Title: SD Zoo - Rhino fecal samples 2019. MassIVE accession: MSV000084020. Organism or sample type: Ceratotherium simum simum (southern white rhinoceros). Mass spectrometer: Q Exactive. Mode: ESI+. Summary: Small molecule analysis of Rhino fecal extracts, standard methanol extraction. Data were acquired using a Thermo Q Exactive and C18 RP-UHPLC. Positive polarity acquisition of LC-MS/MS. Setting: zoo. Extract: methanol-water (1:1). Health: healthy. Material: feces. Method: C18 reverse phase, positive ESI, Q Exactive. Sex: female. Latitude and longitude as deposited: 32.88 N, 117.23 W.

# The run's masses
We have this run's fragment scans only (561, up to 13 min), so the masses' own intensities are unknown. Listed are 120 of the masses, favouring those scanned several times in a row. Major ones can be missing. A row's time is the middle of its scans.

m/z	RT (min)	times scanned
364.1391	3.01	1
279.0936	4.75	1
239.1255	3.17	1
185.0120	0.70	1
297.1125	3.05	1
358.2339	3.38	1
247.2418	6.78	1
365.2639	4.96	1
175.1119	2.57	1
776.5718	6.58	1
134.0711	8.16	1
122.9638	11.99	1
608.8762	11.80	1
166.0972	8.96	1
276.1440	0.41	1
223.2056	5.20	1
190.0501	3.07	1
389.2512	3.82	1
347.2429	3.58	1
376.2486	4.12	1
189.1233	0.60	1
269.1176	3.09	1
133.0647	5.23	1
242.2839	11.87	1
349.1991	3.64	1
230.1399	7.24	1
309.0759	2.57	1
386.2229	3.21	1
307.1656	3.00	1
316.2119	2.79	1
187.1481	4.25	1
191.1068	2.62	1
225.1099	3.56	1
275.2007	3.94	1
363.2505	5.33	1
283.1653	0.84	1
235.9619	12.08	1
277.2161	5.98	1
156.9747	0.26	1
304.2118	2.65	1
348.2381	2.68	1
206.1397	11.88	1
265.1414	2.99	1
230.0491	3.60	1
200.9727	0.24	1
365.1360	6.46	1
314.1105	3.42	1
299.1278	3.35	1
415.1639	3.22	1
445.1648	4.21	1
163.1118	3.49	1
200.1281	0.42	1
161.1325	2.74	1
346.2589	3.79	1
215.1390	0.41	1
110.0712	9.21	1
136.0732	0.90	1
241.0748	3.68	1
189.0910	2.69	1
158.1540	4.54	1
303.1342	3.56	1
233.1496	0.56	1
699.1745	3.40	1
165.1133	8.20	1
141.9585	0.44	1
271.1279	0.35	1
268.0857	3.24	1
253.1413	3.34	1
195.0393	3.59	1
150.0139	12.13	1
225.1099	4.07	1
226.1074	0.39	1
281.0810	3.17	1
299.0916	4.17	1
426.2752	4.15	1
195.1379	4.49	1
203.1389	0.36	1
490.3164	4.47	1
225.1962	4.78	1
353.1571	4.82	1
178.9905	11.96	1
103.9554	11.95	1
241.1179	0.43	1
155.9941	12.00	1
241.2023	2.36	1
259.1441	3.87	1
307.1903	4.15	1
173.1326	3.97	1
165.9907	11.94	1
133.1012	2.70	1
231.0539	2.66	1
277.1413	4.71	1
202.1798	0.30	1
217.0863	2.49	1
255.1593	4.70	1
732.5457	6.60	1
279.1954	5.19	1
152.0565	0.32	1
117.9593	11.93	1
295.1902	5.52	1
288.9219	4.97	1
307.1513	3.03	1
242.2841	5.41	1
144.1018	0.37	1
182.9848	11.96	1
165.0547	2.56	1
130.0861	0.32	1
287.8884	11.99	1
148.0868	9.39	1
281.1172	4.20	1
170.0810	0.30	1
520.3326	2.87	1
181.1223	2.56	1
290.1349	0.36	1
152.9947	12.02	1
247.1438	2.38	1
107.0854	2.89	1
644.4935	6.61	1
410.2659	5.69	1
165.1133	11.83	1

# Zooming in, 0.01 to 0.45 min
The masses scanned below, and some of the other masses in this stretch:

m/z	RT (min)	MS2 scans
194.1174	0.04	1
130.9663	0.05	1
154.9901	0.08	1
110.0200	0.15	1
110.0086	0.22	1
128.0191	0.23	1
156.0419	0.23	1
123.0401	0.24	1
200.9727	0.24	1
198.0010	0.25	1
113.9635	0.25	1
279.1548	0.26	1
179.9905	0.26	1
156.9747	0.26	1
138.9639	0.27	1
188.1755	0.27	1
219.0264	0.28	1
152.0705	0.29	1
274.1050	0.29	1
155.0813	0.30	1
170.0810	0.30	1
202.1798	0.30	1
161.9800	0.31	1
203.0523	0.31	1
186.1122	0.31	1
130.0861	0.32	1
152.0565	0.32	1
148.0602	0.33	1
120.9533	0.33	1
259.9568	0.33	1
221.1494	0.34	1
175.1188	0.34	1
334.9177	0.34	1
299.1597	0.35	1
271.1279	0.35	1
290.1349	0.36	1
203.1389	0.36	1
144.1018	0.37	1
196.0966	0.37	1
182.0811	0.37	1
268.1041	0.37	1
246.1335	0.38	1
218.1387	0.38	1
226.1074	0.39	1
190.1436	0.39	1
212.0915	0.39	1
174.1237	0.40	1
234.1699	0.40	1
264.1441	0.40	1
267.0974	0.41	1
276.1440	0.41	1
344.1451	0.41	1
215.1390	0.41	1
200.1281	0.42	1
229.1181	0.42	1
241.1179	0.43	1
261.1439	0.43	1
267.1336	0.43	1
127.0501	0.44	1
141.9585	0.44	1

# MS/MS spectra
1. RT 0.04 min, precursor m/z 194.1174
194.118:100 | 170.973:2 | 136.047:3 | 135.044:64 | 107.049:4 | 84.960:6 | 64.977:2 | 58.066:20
Tentatively (4-carboxyphenyl)methyl-trimethylazanium, C[N+](C)(C)Cc1ccc(C(=O)O)cc1 (C11H16NO2, [M]+).
Possible structures for C11H16NO2 [M]+ (probability):
- (4-carboxyphenyl)methyl-trimethylazanium, C[N+](C)(C)Cc1ccc(C(=O)O)cc1 0.57
- (3-carboxyphenyl)methyl-trimethylazanium, C[N+](C)(C)Cc1cccc(C(=O)O)c1 0.06
- none of these 0.37
Annotated peaks:
- 58.066: C3H8N+ loss of C8H8O2
- 107.049: C7H7O+ loss of C4H9NO
- 135.044: C8H7O2+ loss of C3H9N
- 194.118: C11H16NO2+ precursor

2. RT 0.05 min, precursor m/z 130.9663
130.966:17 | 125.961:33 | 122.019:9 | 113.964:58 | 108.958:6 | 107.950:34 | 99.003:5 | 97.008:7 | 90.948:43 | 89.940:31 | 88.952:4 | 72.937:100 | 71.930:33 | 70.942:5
Likely inorganic or metal-containing ion.

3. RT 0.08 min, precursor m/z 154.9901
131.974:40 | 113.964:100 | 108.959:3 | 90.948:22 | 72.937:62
Likely inorganic or metal-containing ion.

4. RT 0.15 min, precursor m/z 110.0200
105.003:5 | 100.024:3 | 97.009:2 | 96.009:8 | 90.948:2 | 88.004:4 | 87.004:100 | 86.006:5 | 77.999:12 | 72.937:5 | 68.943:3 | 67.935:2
Likely inorganic or metal-containing ion.

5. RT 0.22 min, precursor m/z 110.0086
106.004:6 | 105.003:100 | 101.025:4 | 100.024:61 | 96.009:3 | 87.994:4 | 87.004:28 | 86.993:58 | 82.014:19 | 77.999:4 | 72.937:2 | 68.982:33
Probably not a sample metabolite as such: magnesium adduct ion, MgC3H4NO2+.

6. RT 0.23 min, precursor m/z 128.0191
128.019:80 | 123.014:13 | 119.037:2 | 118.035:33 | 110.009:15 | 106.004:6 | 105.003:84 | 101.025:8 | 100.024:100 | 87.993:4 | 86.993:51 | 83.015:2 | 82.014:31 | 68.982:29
Probably not a sample metabolite as such: magnesium adduct ion, MgC3H6NO3+.

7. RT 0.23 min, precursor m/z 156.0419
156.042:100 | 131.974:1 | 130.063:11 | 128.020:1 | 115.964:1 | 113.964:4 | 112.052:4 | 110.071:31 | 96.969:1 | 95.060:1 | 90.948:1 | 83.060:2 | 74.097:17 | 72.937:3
Likely inorganic or metal-containing ion. A better scan would help confirm this.

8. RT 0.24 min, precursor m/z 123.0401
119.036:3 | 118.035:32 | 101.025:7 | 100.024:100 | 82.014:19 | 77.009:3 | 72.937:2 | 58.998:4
Probably not a sample metabolite as such: magnesium adduct ion, MgC4H7N2O+.

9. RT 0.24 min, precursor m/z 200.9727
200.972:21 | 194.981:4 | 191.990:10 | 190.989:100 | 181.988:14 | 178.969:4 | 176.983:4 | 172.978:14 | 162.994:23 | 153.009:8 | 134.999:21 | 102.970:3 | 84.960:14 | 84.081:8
Probably not a sample metabolite as such: magnesium adduct ion, MgC8H3NO2S+.

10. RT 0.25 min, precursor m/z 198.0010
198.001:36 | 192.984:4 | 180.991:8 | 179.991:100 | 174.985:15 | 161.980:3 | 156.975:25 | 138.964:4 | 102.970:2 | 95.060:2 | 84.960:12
C5H5NNaO6+; most likely C5H5NO6 as [M+Na]+. No structure assigned.
Possible structures for C5H5NO6 [M+Na]+ (probability):
- N=C(C(=O)O)C(C(=O)O)C(=O)O (in silico) 0.11
- O=C1NC(=O)C(O)(O)C(O)=C1O (in silico) 0.04
- none of these 0.85
Annotated peaks:
- 156.975: C3H2NaO6+ loss of C2H3N
- 179.991: C5H3NNaO5+ loss of H2O
- 198.001: C5H5NNaO6+ precursor

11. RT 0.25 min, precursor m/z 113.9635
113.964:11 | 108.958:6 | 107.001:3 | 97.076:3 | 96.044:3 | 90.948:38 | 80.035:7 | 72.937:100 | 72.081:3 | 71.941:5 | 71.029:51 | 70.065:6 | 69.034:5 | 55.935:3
Probably not a sample metabolite as such: iron adduct ion, FeC2H4NO+.

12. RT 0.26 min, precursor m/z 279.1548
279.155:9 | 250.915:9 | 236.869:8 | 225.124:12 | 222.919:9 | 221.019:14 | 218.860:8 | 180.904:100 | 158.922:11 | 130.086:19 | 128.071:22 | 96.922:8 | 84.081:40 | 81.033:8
Composition C11H23N2O6+; not identified further. A better scan would help confirm this. Some main peaks are unassigned, so the spectrum may be mixed.

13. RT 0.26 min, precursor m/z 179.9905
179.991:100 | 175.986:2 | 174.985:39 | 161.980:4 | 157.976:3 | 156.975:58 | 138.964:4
Likely inorganic or metal-containing ion.

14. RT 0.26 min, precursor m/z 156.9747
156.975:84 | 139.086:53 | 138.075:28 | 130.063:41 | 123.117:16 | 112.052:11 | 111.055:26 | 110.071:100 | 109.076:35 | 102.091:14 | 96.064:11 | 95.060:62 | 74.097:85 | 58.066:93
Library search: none. No confident formula.

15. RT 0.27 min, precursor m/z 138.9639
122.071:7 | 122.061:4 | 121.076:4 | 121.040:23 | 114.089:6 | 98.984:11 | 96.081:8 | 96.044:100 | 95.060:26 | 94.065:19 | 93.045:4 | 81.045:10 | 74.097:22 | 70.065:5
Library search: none. No confident formula.

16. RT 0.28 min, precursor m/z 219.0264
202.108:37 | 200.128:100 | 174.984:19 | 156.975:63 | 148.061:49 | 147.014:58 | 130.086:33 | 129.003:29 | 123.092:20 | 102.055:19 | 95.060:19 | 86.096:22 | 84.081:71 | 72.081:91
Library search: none. No confident formula. Small ions: 102.055 C4H8NO2+.

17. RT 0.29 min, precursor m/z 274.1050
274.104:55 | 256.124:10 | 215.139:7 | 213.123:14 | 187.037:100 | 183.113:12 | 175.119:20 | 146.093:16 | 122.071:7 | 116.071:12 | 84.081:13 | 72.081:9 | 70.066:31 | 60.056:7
Ion formula probably C10H21KNO5+. This ion alone may not settle the call.
Annotated peaks:
- 70.066: C4H8N+
- 72.081: C4H10N+
- 84.081: C5H10N+ loss of C5H11KO5
- 116.071: C5H10NO2+ loss of C5H11KO3
- 187.037: C6H12KO4+ loss of C4H9NO
- 274.104: C10H21KNO5+ precursor

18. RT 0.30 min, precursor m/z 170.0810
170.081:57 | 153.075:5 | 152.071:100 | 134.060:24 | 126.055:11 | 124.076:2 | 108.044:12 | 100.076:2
Likely pyridoxine, Cc1ncc(CO)c(CO)c1O (C8H11NO3, [M+H]+).
Possible structures for C8H11NO3 [M+H]+ (probability):
- pyridoxine, Cc1ncc(CO)c(CO)c1O 0.80
- none of these 0.20
Annotated peaks:
- 108.044: C6H6NO+ loss of C2H6O2
- 126.055: C6H8NO2+ loss of C2H4O
- 134.060: C8H8NO+ loss of 2 H2O
- 152.071: C8H10NO2+ loss of H2O
- 170.081: C8H12NO3+ precursor

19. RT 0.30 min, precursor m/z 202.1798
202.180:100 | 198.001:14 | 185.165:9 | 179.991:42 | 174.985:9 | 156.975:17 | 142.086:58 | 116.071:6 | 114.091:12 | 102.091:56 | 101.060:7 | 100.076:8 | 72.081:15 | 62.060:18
Composition C11H24NO2+; not identified further.

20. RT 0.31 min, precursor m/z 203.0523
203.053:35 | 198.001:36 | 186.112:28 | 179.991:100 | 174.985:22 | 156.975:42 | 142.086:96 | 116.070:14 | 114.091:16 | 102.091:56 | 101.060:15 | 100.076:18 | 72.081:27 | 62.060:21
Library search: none. No confident formula. Small ions: 101.060 C5H9O2+.

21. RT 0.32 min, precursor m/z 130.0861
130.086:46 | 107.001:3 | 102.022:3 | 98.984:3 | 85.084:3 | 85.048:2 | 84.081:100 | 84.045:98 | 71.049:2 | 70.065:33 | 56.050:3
Composition C6H12NO2+; not identified further. Likely class: Carboxylic acids and derivatives.
Annotated peaks:
- 70.065: C4H8N+ loss of C2H4O2
- 84.045: C4H6NO+ loss of C2H6O
- 84.081: C5H10N+ loss of CH2O2
- 130.086: C6H12NO2+ precursor

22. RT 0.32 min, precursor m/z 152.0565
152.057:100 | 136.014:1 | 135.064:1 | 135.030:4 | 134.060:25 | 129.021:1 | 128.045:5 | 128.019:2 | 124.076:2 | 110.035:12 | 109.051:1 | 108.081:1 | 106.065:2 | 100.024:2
Composition C5H6N5O+; not identified further.

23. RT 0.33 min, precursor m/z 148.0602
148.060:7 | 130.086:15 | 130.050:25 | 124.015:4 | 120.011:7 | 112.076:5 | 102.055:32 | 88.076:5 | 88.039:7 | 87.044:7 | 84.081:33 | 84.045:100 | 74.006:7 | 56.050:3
Tentative: glutamic acid (C5H9NO4, [M+H]+), NC(CCC(=O)O)C(=O)O, or a close isomer.
Annotated peaks:
- 56.050: C3H6N+ loss of C2H4O4
- 84.045: C4H6NO+ loss of CH2O2 + H2O
- 102.055: C4H8NO2+ loss of CH2O2
- 130.050: C5H8NO3+ loss of H2O
- 148.060: C5H10NO4+ precursor

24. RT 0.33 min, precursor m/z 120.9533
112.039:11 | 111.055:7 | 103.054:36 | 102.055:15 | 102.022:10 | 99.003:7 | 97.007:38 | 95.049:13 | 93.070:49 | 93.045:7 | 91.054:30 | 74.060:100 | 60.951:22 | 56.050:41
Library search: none. No confident formula.

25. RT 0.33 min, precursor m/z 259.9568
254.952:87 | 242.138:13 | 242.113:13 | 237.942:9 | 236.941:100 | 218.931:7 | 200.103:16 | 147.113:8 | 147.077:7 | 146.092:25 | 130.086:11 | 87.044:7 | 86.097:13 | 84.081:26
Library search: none. No confident formula.

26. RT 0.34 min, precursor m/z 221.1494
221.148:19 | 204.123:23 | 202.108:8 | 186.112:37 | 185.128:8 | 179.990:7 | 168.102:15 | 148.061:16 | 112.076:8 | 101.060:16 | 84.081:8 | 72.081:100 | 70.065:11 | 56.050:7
Composition C9H21N2O4+; not identified further.
Annotated peaks:
- 56.050: C3H6N+ loss of C6H15NO4
- 70.065: C4H8N+ loss of C5H13NO4
- 72.081: C4H10N+ loss of C5H11NO4
- 84.081: C5H10N+ loss of C4H11NO4
- 101.060: C5H9O2+ loss of C4H12N2O2
- 112.076: C6H10NO+
- 148.061: C5H10NO4+ loss of C4H11N
- 168.102: C9H14NO2+ loss of 2 H2O + NH3
- 185.128: C9H17N2O2+ loss of 2 H2O
- 186.112: C9H16NO3+ loss of H2O + NH3
- 204.123: C9H18NO4+ loss of NH3
- 221.148: C9H21N2O4+ precursor

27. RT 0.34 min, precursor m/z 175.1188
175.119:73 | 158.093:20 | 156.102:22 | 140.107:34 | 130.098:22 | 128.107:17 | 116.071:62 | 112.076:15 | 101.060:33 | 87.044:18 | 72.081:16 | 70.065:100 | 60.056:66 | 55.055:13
Composition C6H15N4O2+; not identified further. A better scan would help confirm this.
Annotated peaks:
- 55.055: C4H7+ loss of C2H8N4O2
- 70.065: C4H8N+ loss of C2H7N3O2
- 72.081: C4H10N+ loss of C2H5N3O2
- 87.044: C4H7O2+ loss of C2H8N4
- 116.071: C5H10NO2+ loss of CH5N3
- 130.098: C5H12N3O+ loss of CH3NO
- 158.093: C6H12N3O2+ loss of NH3
- 175.119: C6H15N4O2+ precursor

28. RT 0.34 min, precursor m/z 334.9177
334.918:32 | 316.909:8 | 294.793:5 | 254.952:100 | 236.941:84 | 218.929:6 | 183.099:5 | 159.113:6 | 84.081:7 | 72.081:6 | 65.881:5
Likely inorganic or metal-containing ion.

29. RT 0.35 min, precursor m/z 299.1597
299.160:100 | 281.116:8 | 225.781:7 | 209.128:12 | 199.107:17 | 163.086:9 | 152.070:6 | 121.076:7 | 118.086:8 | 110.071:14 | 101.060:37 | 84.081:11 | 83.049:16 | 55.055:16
Ion formula probably C14H23N2O5+. A better scan would help confirm this.
Annotated peaks:
- 55.055: C4H7+
- 83.049: C5H7O+
- 84.081: C5H10N+
- 101.060: C5H9O2+ loss of C9H14N2O3
- 118.086: C5H12NO2+ loss of C9H11NO3
- 121.076: C7H9N2+ loss of C7H14O5
- 152.070: C8H10NO2+ loss of C6H13NO3
- 163.086: C9H11N2O+ loss of C5H12O4
- 199.107: C9H15N2O3+ loss of C5H8O2
- 209.128: C11H17N2O2+ loss of C3H6O3
- 299.160: C14H23N2O5+ precursor

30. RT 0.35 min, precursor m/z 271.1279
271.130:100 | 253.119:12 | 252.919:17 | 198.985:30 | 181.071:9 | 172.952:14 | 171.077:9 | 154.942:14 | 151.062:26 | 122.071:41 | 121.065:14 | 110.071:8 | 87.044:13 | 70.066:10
Ion formula probably C12H19N2O5+. A better scan would help confirm this.

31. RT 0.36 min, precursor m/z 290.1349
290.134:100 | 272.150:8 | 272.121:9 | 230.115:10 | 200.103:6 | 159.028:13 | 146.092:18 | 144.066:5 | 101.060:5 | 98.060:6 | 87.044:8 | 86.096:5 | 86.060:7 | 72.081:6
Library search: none. No confident formula. Small ions: 146.092 C5H12N3O2+, 144.066 C6H10NO3+, 101.060 C5H9O2+, 98.060 C5H8NO+, 87.044 C4H7O2+, 86.096 C5H12N+, 86.060 C4H8NO+, 72.081 C4H10N+. Often a marker: 86.096 (leucine or isoleucine immonium); isomers are possible.

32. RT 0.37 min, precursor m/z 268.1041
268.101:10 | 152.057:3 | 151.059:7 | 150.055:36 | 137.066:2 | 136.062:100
Likely Adenosine, Nc1ncnc2c1ncn2C1OC(CO)C(O)C1O (C10H13N5O4, [M+H]+).
Possible structures for C10H13N5O4 [M+H]+ (probability):
- Adenosine, Nc1ncnc2c1ncn2C1OC(CO)C(O)C1O 0.76
- none of these 0.24
Annotated peaks:
- 136.062: C5H6N5+ protonated adenine
- 150.055: C8H8NO2+ loss of C2H6N4O2
- 268.101: C10H14N5O4+ precursor

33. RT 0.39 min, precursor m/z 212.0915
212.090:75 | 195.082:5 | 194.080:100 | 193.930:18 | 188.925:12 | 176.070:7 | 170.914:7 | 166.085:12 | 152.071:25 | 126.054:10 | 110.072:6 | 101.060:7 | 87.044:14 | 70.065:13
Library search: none. No confident formula. Losses from the precursor: H2O to 194.080, CH2O2 to 166.085, C2H4O2 to 152.071. Small ions: 152.071 C8H10NO2+, 110.072 C5H8N3+, 101.060 C5H9O2+, 87.044 C4H7O2+, 70.065 C4H8N+.

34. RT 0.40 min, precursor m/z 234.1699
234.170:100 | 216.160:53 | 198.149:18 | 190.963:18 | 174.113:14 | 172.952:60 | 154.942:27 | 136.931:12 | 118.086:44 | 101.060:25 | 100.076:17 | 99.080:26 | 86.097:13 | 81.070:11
C11H24NO4+; most likely C11H23NO4 as [M+H]+. No structure assigned.
Annotated peaks:
- 81.070: C6H9+
- 86.097: C5H12N+ loss of C6H12O4
- 99.080: C6H11O+ loss of C5H13NO3
- 100.076: C5H10NO+ loss of C6H14O3
- 101.060: C5H9O2+ loss of C6H15NO2
- 118.086: C5H12NO2+ loss of C6H12O2
- 174.113: C8H16NO3+ loss of C3H8O
- 198.149: C11H20NO2+ loss of 2 H2O
- 216.160: C11H22NO3+ loss of H2O
- 234.170: C11H24NO4+ precursor

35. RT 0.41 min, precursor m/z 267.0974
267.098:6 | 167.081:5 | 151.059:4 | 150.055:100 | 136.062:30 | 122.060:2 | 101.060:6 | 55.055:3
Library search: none. Tentative formulas, best first: C12H15N2O5+ 0.77. The first would be C12H14N2O5 as [M+H]+. Under C12H15N2O5+: assigned product ions: 167.081 C8H11N2O2+, 150.055 C8H8NO2+, 101.060 C5H9O2+.

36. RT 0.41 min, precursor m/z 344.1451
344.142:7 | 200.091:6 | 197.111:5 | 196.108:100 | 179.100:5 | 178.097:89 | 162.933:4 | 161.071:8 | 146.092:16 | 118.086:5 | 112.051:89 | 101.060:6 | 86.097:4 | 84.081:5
Ion formula probably C14H22N3O7+. This ion alone may not settle the call.
Annotated peaks:
- 84.081: C5H10N+
- 86.097: C5H12N+
- 101.060: C5H9O2+
- 112.051: C4H6N3O+
- 118.086: C5H12NO2+
- 146.092: C5H12N3O2+ loss of C9H10O5
- 161.071: C9H9N2O+ loss of C5H13NO6
- 178.097: C9H12N3O+ loss of C5H10O6
- 196.108: C9H14N3O2+ loss of C5H8O5
- 200.091: C9H14NO4+ loss of C5H8N2O3
- 344.142: C14H22N3O7+ precursor

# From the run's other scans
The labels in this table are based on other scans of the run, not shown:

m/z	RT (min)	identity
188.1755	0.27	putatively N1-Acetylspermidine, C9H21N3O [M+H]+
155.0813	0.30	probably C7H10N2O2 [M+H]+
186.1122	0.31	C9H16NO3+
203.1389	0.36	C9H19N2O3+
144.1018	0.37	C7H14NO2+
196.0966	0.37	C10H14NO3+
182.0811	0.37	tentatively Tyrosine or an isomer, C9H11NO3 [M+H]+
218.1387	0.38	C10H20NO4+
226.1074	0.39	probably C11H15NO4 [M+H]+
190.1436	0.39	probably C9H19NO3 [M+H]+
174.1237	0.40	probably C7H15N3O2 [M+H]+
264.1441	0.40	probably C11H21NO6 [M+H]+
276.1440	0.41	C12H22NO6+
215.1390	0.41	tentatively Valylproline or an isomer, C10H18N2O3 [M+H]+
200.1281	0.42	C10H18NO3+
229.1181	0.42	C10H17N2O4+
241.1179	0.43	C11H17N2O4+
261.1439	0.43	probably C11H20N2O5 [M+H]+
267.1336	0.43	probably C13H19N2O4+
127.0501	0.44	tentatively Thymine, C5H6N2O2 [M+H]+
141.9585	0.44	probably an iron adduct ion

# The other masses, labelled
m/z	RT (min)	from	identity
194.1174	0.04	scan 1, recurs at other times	tentatively (4-carboxyphenyl)methyl-trimethylazanium, C11H16NO2 [M]+, usually a lab contaminant (perhaps background, or a peak's tail)
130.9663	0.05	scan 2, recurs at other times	probably an inorganic or metal-containing ion (perhaps background, or a peak's tail)
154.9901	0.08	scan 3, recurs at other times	probably an inorganic or metal-containing ion (perhaps background, or a peak's tail)
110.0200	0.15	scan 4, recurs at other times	probably an inorganic or metal-containing ion (perhaps background, or a peak's tail)
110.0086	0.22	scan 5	probably a magnesium adduct ion
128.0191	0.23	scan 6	probably a magnesium adduct ion
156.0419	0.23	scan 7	probably an inorganic or metal-containing ion
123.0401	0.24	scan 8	probably a magnesium adduct ion
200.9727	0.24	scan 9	probably a magnesium adduct ion
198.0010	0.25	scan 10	probably C5H5NO6 [M+Na]+
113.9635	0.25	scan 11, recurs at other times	probably an iron adduct ion (perhaps background, or a peak's tail)
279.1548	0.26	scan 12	probably C11H23N2O6+ (the spectrum may be mixed)
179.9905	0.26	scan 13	probably an inorganic or metal-containing ion
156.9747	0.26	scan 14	unassigned
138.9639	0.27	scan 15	unassigned
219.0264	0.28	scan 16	unassigned
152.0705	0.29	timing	probably [M+H-H2O]+ of the molecule that gives 170.0810 (likely pyridoxine)
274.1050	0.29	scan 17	tentatively C10H21KNO5+
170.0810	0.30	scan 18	likely pyridoxine, C8H11NO3 [M+H]+
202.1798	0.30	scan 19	probably C11H24NO2+
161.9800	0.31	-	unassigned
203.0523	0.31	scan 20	unassigned
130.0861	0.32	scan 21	C6H12NO2+
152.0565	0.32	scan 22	probably C5H6N5O+
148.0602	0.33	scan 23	tentatively glutamic acid or an isomer, C5H9NO4 [M+H]+
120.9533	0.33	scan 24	unassigned
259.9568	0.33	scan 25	unassigned
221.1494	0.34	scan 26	C9H21N2O4+
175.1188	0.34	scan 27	probably C6H15N4O2+
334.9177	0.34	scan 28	probably an inorganic or metal-containing ion
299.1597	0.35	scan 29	tentatively C14H23N2O5+
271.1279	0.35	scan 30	tentatively C12H19N2O5+
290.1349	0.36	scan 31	unassigned
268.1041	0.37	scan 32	likely Adenosine, C10H13N5O4 [M+H]+
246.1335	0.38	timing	probably [M+H-H2O]+ of the molecule that gives 264.1441 (C11H21NO6)
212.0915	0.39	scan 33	unassigned
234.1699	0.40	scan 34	probably C11H23NO4 [M+H]+
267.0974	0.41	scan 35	unassigned
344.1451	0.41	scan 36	tentatively C14H22N3O7+

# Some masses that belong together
- At 0.30 min, 2 masses probably come from one molecule, likely pyridoxine (C8H11NO3): 170.0810 [M+H]+ and 152.0705 [M+H-H2O]+.
- At 0.40 min, 2 masses probably come from one molecule, C11H21NO6: 264.1441 [M+H]+ and 246.1335 [M+H-H2O]+.